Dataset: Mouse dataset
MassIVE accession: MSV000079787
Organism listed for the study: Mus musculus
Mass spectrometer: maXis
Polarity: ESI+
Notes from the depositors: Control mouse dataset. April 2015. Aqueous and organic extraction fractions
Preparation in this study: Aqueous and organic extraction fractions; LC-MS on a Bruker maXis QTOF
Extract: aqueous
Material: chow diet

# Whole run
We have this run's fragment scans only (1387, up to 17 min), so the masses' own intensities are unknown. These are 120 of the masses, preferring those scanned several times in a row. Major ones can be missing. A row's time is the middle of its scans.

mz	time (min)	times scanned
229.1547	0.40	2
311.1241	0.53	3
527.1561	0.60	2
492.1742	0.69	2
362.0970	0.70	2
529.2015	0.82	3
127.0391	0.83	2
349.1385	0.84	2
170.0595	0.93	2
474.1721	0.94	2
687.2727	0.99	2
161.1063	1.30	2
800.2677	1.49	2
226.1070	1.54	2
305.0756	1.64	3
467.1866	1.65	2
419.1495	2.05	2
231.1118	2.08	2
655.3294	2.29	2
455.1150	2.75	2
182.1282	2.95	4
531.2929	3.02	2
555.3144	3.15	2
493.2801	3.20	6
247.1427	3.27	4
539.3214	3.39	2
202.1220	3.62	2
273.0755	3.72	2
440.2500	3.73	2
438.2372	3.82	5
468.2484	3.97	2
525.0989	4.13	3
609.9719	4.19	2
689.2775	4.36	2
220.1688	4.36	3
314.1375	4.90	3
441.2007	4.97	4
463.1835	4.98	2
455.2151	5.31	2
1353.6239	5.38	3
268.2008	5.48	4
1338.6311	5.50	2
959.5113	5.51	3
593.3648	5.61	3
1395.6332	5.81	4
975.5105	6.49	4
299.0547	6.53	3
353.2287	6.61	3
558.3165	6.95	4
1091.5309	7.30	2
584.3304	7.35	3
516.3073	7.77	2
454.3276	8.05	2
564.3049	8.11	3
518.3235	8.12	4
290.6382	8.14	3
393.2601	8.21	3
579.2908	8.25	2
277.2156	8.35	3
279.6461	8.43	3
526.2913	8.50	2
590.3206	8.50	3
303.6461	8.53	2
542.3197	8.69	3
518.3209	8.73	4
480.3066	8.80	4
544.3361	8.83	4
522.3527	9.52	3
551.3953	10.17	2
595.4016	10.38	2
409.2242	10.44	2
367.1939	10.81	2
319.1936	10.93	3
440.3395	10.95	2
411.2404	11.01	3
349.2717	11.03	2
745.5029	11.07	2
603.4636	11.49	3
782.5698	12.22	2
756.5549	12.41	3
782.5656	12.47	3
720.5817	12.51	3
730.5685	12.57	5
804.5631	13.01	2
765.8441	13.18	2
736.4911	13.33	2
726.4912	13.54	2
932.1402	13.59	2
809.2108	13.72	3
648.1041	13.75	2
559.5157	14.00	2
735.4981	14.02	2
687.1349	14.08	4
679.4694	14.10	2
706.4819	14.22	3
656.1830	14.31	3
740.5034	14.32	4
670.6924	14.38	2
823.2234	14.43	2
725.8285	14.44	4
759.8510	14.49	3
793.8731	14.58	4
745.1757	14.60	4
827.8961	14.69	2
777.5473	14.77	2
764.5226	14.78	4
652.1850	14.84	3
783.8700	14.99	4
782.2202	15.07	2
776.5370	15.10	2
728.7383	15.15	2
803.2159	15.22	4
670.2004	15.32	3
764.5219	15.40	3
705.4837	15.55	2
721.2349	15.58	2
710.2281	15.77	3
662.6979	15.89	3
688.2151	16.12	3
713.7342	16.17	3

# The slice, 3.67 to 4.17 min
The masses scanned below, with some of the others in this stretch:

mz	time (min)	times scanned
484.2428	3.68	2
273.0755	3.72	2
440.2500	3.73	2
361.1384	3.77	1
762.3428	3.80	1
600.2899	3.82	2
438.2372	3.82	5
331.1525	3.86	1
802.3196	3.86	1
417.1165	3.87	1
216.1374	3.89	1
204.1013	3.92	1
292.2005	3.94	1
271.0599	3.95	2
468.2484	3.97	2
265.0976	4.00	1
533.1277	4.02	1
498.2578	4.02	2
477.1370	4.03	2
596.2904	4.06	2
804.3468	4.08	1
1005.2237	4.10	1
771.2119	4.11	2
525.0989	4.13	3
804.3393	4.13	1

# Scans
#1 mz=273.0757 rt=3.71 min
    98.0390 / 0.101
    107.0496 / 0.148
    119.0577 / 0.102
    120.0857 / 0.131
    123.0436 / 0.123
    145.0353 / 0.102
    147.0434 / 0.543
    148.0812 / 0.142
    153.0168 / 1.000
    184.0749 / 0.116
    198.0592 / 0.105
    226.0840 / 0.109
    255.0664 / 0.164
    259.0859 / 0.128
Ion formula C15H13O5+; adduct and structure open.
Peak formulas, by exact mass: 107.0496 = C7H7O+; 123.0436 = C7H7O2+; 147.0434 = C9H7O2+; 153.0168 = C7H5O4+

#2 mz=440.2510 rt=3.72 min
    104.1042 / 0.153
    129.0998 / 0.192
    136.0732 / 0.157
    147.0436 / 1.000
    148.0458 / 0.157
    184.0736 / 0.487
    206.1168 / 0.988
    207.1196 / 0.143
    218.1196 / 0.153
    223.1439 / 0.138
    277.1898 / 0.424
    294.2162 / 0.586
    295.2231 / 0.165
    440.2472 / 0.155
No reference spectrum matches. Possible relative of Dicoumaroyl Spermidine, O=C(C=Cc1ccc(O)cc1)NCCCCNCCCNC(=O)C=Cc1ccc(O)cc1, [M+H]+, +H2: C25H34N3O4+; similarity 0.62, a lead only. Formula: undetermined.

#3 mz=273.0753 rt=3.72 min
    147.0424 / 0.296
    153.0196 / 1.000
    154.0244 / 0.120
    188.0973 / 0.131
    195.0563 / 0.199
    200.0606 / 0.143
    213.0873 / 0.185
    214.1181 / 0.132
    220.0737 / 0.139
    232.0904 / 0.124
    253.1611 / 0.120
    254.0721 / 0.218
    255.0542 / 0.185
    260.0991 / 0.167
Tentative composition C15H13O5+. Much of the strong signal is not assigned to this ion.

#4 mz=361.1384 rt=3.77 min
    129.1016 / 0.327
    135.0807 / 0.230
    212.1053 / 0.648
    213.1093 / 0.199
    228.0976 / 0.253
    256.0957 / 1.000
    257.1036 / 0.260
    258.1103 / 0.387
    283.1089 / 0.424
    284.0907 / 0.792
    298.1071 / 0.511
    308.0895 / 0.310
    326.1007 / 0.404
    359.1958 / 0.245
Likely formula C18H20N2O6 ([M+H]+, ion C18H21N2O6+).
Peak formulas, by exact mass: 129.1016 = C6H13N2O+; 135.0807 = C9H11O+; 212.1053 = C14H14NO+; 228.0976 = C11H16O5+•; 256.0957 = C15H14NO3+; 257.1036 = C15H15NO3+•; 258.1103 = C15H16NO3+; 284.0907 = C16H14NO4+; 298.1071 = C17H16NO4+; 308.0895 = C18H14NO4+; 326.1007 = C18H16NO5+

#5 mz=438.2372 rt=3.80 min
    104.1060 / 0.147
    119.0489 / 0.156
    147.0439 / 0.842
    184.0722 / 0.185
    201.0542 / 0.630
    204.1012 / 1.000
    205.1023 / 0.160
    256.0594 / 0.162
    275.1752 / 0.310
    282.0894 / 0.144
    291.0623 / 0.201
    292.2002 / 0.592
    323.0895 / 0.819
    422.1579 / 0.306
[M+H]+ of C25H31N3O4; a weak lead is Dicoumaroyl Spermidine, O=C(C=Cc1ccc(O)cc1)NCCCCNCCCNC(=O)C=Cc1ccc(O)cc1 or something close to it.
Peak formulas, by exact mass: 104.1060 = C5H14NO+; 119.0489 = C8H7O+; 147.0439 = C9H7O2+; 201.0542 = C12H9O3+; 204.1012 = C12H14NO2+; 256.0594 = C14H10NO4+; 275.1752 = C16H23N2O2+; 282.0894 = C17H14O4+•; 292.2002 = C16H26N3O2+
Structure candidates for C25H31N3O4 [M+H]+, most likely first: Dicoumaroyl Spermidine, O=C(C=Cc1ccc(O)cc1)NCCCCNCCCNC(=O)C=Cc1ccc(O)cc1: 26%; O=C1CC(c2ccc(O)cc2)NCCCN(C(=O)C=Cc2ccc(O)cc2)CCCCN1: 11%; O=C1CC(c2ccc(O)cc2)NCCCCN(C(=O)C=Cc2ccc(O)cc2)CCCN1 (in silico): 3%; something else: 60%

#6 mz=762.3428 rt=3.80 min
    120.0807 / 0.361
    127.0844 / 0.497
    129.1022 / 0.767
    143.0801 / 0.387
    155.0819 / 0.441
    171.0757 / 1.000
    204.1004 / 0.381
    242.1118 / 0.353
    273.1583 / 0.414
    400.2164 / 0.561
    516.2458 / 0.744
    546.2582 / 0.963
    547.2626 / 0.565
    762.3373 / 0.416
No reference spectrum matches. Formula: undetermined. Low-mass fragments fit 171.0757 C7H11N2O3+, 129.1022 C6H13N2O+, 120.0807 C8H10N+. Possible markers: 120.0807 (phenylalanine immonium).

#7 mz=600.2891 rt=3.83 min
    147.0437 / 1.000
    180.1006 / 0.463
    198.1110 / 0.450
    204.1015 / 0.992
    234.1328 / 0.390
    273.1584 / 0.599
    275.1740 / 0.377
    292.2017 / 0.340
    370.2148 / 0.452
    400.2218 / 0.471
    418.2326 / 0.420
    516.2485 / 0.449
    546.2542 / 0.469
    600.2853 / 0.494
Likely formula C31H41N3O9 ([M+H]+, ion C31H42N3O9+).
Peak formulas, by exact mass: 147.0437 = C9H7O2+; 180.1006 = C10H14NO2+; 198.1110 = C10H16NO3+; 204.1015 = C12H14NO2+; 234.1328 = C10H20NO5+; 273.1584 = C16H21N2O2+; 275.1740 = C16H23N2O2+; 292.2017 = C16H26N3O2+; 370.2148 = C26H28NO+; 400.2218 = C22H30N3O4+; 418.2326 = C22H32N3O5+; 516.2485 = C30H34N3O5+; 546.2542 = C28H38N2O9+•; 600.2853 = precursor
Structure candidates for C31H41N3O9 [M+H]+, most likely first: O=C(C=Cc1ccc(O)cc1)NCCCN(CCCCNCC(=O)C(O)C(O)C(O)CO)C(=O)C=Cc1ccc(O)cc1 (in silico): 14%; something else: 86%

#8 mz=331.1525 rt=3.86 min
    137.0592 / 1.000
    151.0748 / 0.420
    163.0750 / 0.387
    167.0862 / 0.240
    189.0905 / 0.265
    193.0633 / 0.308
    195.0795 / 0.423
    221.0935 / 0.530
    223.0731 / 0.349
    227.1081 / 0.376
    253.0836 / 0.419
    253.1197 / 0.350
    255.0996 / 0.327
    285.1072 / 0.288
Tentative composition C19H23O5+. This scan alone may not settle the call.

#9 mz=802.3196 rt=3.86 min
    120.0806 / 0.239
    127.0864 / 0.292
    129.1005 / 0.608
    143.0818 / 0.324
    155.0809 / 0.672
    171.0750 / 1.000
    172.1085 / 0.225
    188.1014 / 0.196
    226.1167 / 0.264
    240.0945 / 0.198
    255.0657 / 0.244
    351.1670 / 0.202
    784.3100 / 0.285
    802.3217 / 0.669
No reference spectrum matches. Formula: undetermined. Neutral losses: H2O to 784.3100. Low-mass fragments fit 127.0864 C6H11N2O+, 120.0806 C8H10N+. Possible markers: 120.0806 (phenylalanine immonium).

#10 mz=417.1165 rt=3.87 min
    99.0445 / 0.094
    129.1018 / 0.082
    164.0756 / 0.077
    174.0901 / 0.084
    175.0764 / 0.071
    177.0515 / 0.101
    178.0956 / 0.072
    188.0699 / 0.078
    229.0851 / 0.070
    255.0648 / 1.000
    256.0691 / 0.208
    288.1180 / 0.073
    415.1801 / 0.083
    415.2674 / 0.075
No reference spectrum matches. Formula: undetermined. Neutral losses: C6H10O5 to 255.0648. Low-mass fragments fit 99.0445 C5H7O2+.

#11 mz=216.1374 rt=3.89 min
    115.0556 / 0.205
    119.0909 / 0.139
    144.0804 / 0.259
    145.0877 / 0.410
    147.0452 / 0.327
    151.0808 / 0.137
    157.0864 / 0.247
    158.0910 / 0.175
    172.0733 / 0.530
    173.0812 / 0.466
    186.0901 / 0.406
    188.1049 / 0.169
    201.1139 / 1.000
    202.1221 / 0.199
Ion formula C14H18NO+; adduct and structure open. Much of the strong signal is not assigned to this ion.

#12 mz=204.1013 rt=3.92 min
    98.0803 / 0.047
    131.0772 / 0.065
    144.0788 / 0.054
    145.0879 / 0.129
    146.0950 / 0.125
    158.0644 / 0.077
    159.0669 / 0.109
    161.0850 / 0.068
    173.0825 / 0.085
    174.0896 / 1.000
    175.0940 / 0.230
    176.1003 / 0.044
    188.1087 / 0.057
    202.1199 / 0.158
Likely formula C12H13NO2 ([M+H]+, ion C12H14NO2+).

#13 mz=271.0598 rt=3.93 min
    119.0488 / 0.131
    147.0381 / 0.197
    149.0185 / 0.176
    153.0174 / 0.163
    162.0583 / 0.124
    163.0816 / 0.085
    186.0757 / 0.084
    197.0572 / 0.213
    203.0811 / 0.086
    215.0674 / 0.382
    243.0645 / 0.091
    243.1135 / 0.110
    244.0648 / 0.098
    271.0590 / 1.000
Tentative composition C15H11O5+.

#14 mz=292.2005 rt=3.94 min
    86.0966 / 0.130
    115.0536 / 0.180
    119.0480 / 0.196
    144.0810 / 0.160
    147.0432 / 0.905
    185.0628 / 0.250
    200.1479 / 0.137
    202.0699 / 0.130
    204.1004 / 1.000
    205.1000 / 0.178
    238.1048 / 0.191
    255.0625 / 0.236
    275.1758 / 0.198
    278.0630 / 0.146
Tentative composition C16H26N3O2+. Much of the strong signal is not assigned to this ion.

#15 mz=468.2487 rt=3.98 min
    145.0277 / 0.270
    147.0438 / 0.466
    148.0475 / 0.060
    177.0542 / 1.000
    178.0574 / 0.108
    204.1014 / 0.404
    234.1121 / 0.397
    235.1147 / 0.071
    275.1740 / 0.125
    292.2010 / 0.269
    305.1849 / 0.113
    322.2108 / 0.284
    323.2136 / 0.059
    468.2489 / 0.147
[M+H]+ of C26H33N3O5; a weak lead is COc1cc(C=CC(=O)NCCCCN(CCCN)C(=O)C=Cc2ccc(O)cc2)ccc1O or something close to it. Likely class: Cinnamic acids and derivatives.
Peak formulas, by exact mass: 145.0277 = C9H5O2+; 147.0438 = C9H7O2+; 177.0542 = C10H9O3+; 204.1014 = C12H14NO2+; 234.1121 = C13H16NO3+; 275.1740 = C16H23N2O2+; 292.2010 = C16H26N3O2+; 305.1849 = C17H25N2O3+; 322.2108 = C17H28N3O3+; 468.2489 = precursor
Structure candidates for C26H33N3O5 [M+H]+, most likely first: COc1cc(C=CC(=O)NCCCCN(CCCN)C(=O)C=Cc2ccc(O)cc2)ccc1O: 12%; COc1cc(C=CC(=O)NCCCCNCCCNC(=O)C=Cc2ccc(O)cc2)ccc1O: 11%; COc1cc(C=CC(=O)N(CCCCN)CCCNC(=O)C=Cc2ccc(O)cc2)ccc1O: 10%; COc1cc(C=CC(=O)NCCCNCCCCNC(=O)C=Cc2ccc(O)cc2)ccc1O: 5%; something else: 62%

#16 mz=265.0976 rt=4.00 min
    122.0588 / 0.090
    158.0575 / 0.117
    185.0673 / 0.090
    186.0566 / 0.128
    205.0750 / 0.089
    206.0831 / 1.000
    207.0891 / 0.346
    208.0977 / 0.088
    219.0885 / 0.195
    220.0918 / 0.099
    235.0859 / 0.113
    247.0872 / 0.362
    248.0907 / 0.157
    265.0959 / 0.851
Tentative composition C16H13N2O2+. This scan alone may not settle the call.
Peak formulas, by exact mass: 122.0588 = C7H8NO+; 205.0750 = C14H9N2+; 206.0831 = C14H10N2+•; 235.0859 = C15H11N2O+; 247.0872 = C16H11N2O+; 265.0959 = precursor
Structure candidates for C16H12N2O2 [M+H]+, most likely first: Perlolyrine, OCc1ccc(-c2nccc3c2[nH]c2ccccc23)o1: 33%; OCc1ccc(-c2nccc3[nH]c4ccccc4c23)o1: 8%; something else: 59%

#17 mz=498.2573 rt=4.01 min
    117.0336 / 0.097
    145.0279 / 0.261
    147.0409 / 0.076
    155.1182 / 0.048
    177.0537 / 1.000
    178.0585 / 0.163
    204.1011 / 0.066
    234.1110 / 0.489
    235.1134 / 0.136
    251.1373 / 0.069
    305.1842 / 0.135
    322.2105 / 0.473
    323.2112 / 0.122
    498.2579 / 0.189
Level 3: C27H35N3O6 | [M+H]+ | Di-feruloyl-spermidine or isomer | COc1cc(C=CC(=O)NCCCCNCCCNC(=O)C=Cc2ccc(O)c(OC)c2)ccc1O. Belongs to Phenols.
Peak formulas, by exact mass: 145.0279 = C9H5O2+; 177.0537 = C10H9O3+; 234.1110 = C13H16NO3+; 305.1842 = C17H25N2O3+; 322.2105 = C17H28N3O3+; 498.2579 = precursor

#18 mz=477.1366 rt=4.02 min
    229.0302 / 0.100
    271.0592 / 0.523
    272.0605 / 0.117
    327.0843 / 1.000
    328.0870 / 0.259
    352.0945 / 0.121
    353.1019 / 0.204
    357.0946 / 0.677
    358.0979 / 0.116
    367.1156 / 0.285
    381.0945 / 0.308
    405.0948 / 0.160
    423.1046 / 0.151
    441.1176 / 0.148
[M+H]+ of C23H24O11; probably COc1cc(-c2cc(=O)c3c(O)c(C4OC(CO)C(O)C(O)C4O)c(OC)cc3o2)ccc1O or a near isomer.
Peak formulas, by exact mass: 271.0592 = C15H11O5+; 327.0843 = C18H15O6+; 352.0945 = C20H16O6+•; 353.1019 = C20H17O6+; 357.0946 = C19H17O7+; 367.1156 = C21H19O6+; 381.0945 = C21H17O7+; 405.0948 = C23H17O7+; 423.1046 = C23H19O8+; 441.1176 = C23H21O9+

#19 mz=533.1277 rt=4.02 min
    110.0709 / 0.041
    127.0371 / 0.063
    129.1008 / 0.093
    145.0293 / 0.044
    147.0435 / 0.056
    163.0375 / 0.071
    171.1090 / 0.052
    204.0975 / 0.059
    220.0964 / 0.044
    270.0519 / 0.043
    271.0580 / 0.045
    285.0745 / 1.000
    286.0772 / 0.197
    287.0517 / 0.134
Likely formula C25H24O13 ([M+H]+, ion C25H25O13+).
Peak formulas, by exact mass: 147.0435 = C9H7O2+; 163.0375 = C9H7O3+; 271.0580 = C15H11O5+; 285.0745 = C16H13O5+
Structure candidates for C25H24O13 [M+H]+, most likely first: COc1ccc(-c2cc(=O)c3c(O)cc(OC4OC(COC(=O)CC(=O)O)C(O)C(O)C4O)cc3o2)cc1: 7%; COc1ccc(-c2cc(=O)c3c(O)cc(OC4OC(CO)C(O)C(OC(=O)CC(=O)O)C4O)cc3o2)cc1: 4%; something else: 89%

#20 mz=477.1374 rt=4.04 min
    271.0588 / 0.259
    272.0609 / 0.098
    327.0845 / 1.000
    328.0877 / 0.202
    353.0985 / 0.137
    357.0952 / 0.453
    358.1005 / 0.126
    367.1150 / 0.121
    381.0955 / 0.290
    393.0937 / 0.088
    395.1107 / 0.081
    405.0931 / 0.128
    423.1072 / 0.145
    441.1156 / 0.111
[M+H]+ of C23H24O11; probably COc1cc(-c2cc(=O)c3c(O)c(C4OC(CO)C(O)C(O)C4O)c(OC)cc3o2)ccc1O or a near isomer.
Peak formulas, by exact mass: 271.0588 = C15H11O5+; 327.0845 = C18H15O6+; 357.0952 = C19H17O7+; 367.1150 = C21H19O6+; 381.0955 = C21H17O7+; 393.0937 = C22H17O7+; 395.1107 = C22H19O7+; 423.1072 = C23H19O8+; 441.1156 = C23H21O9+

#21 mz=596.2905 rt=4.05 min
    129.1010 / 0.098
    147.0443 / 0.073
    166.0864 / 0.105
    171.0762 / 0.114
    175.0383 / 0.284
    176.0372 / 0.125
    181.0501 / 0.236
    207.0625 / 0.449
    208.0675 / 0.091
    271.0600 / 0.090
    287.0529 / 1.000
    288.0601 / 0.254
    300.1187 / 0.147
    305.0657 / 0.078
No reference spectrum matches. Formula: undetermined.

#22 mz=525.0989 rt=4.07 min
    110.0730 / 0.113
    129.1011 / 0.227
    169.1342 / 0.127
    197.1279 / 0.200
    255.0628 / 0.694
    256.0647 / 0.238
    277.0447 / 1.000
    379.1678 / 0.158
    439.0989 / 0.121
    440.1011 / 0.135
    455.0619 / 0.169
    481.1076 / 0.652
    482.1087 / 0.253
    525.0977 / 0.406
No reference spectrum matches. Formula: undetermined. Neutral losses: CO2 to 481.1076, C3H2O3 to 439.0989.

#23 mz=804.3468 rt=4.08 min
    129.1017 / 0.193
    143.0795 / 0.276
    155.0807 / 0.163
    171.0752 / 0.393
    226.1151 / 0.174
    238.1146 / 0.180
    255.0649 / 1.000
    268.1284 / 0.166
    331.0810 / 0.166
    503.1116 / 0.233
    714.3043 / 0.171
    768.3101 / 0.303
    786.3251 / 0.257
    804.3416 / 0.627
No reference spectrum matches. Formula: undetermined. Low-mass fragments fit 171.0752 C7H11N2O3+.

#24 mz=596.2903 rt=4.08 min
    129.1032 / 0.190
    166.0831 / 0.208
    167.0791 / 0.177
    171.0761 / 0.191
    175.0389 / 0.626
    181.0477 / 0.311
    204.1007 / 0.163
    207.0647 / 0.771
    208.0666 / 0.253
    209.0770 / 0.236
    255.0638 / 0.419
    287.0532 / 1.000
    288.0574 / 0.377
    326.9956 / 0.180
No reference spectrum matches. Formula: undetermined.

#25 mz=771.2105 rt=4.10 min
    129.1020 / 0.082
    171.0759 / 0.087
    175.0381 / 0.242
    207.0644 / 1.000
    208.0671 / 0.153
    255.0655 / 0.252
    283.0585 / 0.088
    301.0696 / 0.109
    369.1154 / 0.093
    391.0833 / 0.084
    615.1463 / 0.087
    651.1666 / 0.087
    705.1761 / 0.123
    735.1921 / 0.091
Ion formula C37H39O18+; adduct and structure open.
Peak formulas, by exact mass: 175.0381 = C10H7O3+; 207.0644 = C11H11O4+; 255.0655 = C15H11O4+; 283.0585 = C16H11O5+; 301.0696 = C16H13O6+; 369.1154 = C17H21O9+; 651.1666 = C33H31O14+; 705.1761 = C36H33O15+; 735.1921 = C37H35O16+

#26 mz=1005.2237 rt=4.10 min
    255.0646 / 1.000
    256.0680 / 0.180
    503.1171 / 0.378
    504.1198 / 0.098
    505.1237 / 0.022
Ion formula C48H45O24+; adduct and structure open.
Peak formulas, by exact mass: 255.0646 = C15H11O4+; 503.1171 = C24H23O12+

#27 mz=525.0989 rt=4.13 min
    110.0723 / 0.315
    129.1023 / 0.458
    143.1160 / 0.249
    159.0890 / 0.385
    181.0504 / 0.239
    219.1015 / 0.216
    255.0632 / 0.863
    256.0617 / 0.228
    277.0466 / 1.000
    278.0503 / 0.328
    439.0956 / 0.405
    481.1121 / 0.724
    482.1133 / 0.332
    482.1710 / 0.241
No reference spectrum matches. Formula: undetermined. Low-mass fragments fit 129.1023 C6H13N2O+.

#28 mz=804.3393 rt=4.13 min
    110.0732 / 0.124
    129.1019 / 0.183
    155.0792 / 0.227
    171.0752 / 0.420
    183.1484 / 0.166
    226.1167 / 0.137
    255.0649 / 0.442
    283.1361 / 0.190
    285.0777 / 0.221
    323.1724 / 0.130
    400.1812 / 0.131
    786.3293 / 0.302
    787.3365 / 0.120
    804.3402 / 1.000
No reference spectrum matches. Formula: undetermined. Neutral losses: H2O to 786.3293. Low-mass fragments fit 171.0752 C7H11N2O3+.

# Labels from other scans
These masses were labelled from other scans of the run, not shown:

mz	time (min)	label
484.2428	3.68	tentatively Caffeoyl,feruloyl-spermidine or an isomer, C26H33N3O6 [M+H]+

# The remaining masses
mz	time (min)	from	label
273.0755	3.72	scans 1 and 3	C15H13O5+
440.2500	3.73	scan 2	unassigned
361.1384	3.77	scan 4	probably C18H20N2O6 [M+H]+
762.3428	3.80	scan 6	unassigned
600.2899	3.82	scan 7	probably C31H41N3O9 [M+H]+
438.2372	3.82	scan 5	tentatively Dicoumaroyl Spermidine or an isomer, C25H31N3O4 [M+H]+
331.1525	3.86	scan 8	tentatively C19H23O5+
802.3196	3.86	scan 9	unassigned
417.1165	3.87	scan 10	unassigned
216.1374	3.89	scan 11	probably C14H18NO+ (the spectrum may be mixed)
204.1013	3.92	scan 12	probably C12H13NO2 [M+H]+
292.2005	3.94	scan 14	tentatively C16H26N3O2+ (the spectrum may be mixed)
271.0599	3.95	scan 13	tentatively C15H11O5+
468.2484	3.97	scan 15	tentatively COc1cc(C=CC(=O)NCCCCN(CCCN)C(=O)C=Cc2ccc(O)cc2)ccc1O or an isomer, C26H33N3O5 [M+H]+
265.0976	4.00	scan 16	tentatively C16H13N2O2+
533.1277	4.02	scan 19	probably C25H24O13 [M+H]+
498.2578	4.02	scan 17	tentatively Di-feruloyl-spermidine or an isomer, C27H35N3O6 [M+H]+
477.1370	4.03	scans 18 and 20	likely COc1cc(-c2cc(=O)c3c(O)c(C4OC(CO)C(O)C(O)C4O)c(OC)cc3o2)ccc1O or an isomer, C23H24O11 [M+H]+
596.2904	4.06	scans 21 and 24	unassigned
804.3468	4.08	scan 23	unassigned
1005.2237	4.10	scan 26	C48H45O24+
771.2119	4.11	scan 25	C37H39O18+
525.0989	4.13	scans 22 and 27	unassigned
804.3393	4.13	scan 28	unassigned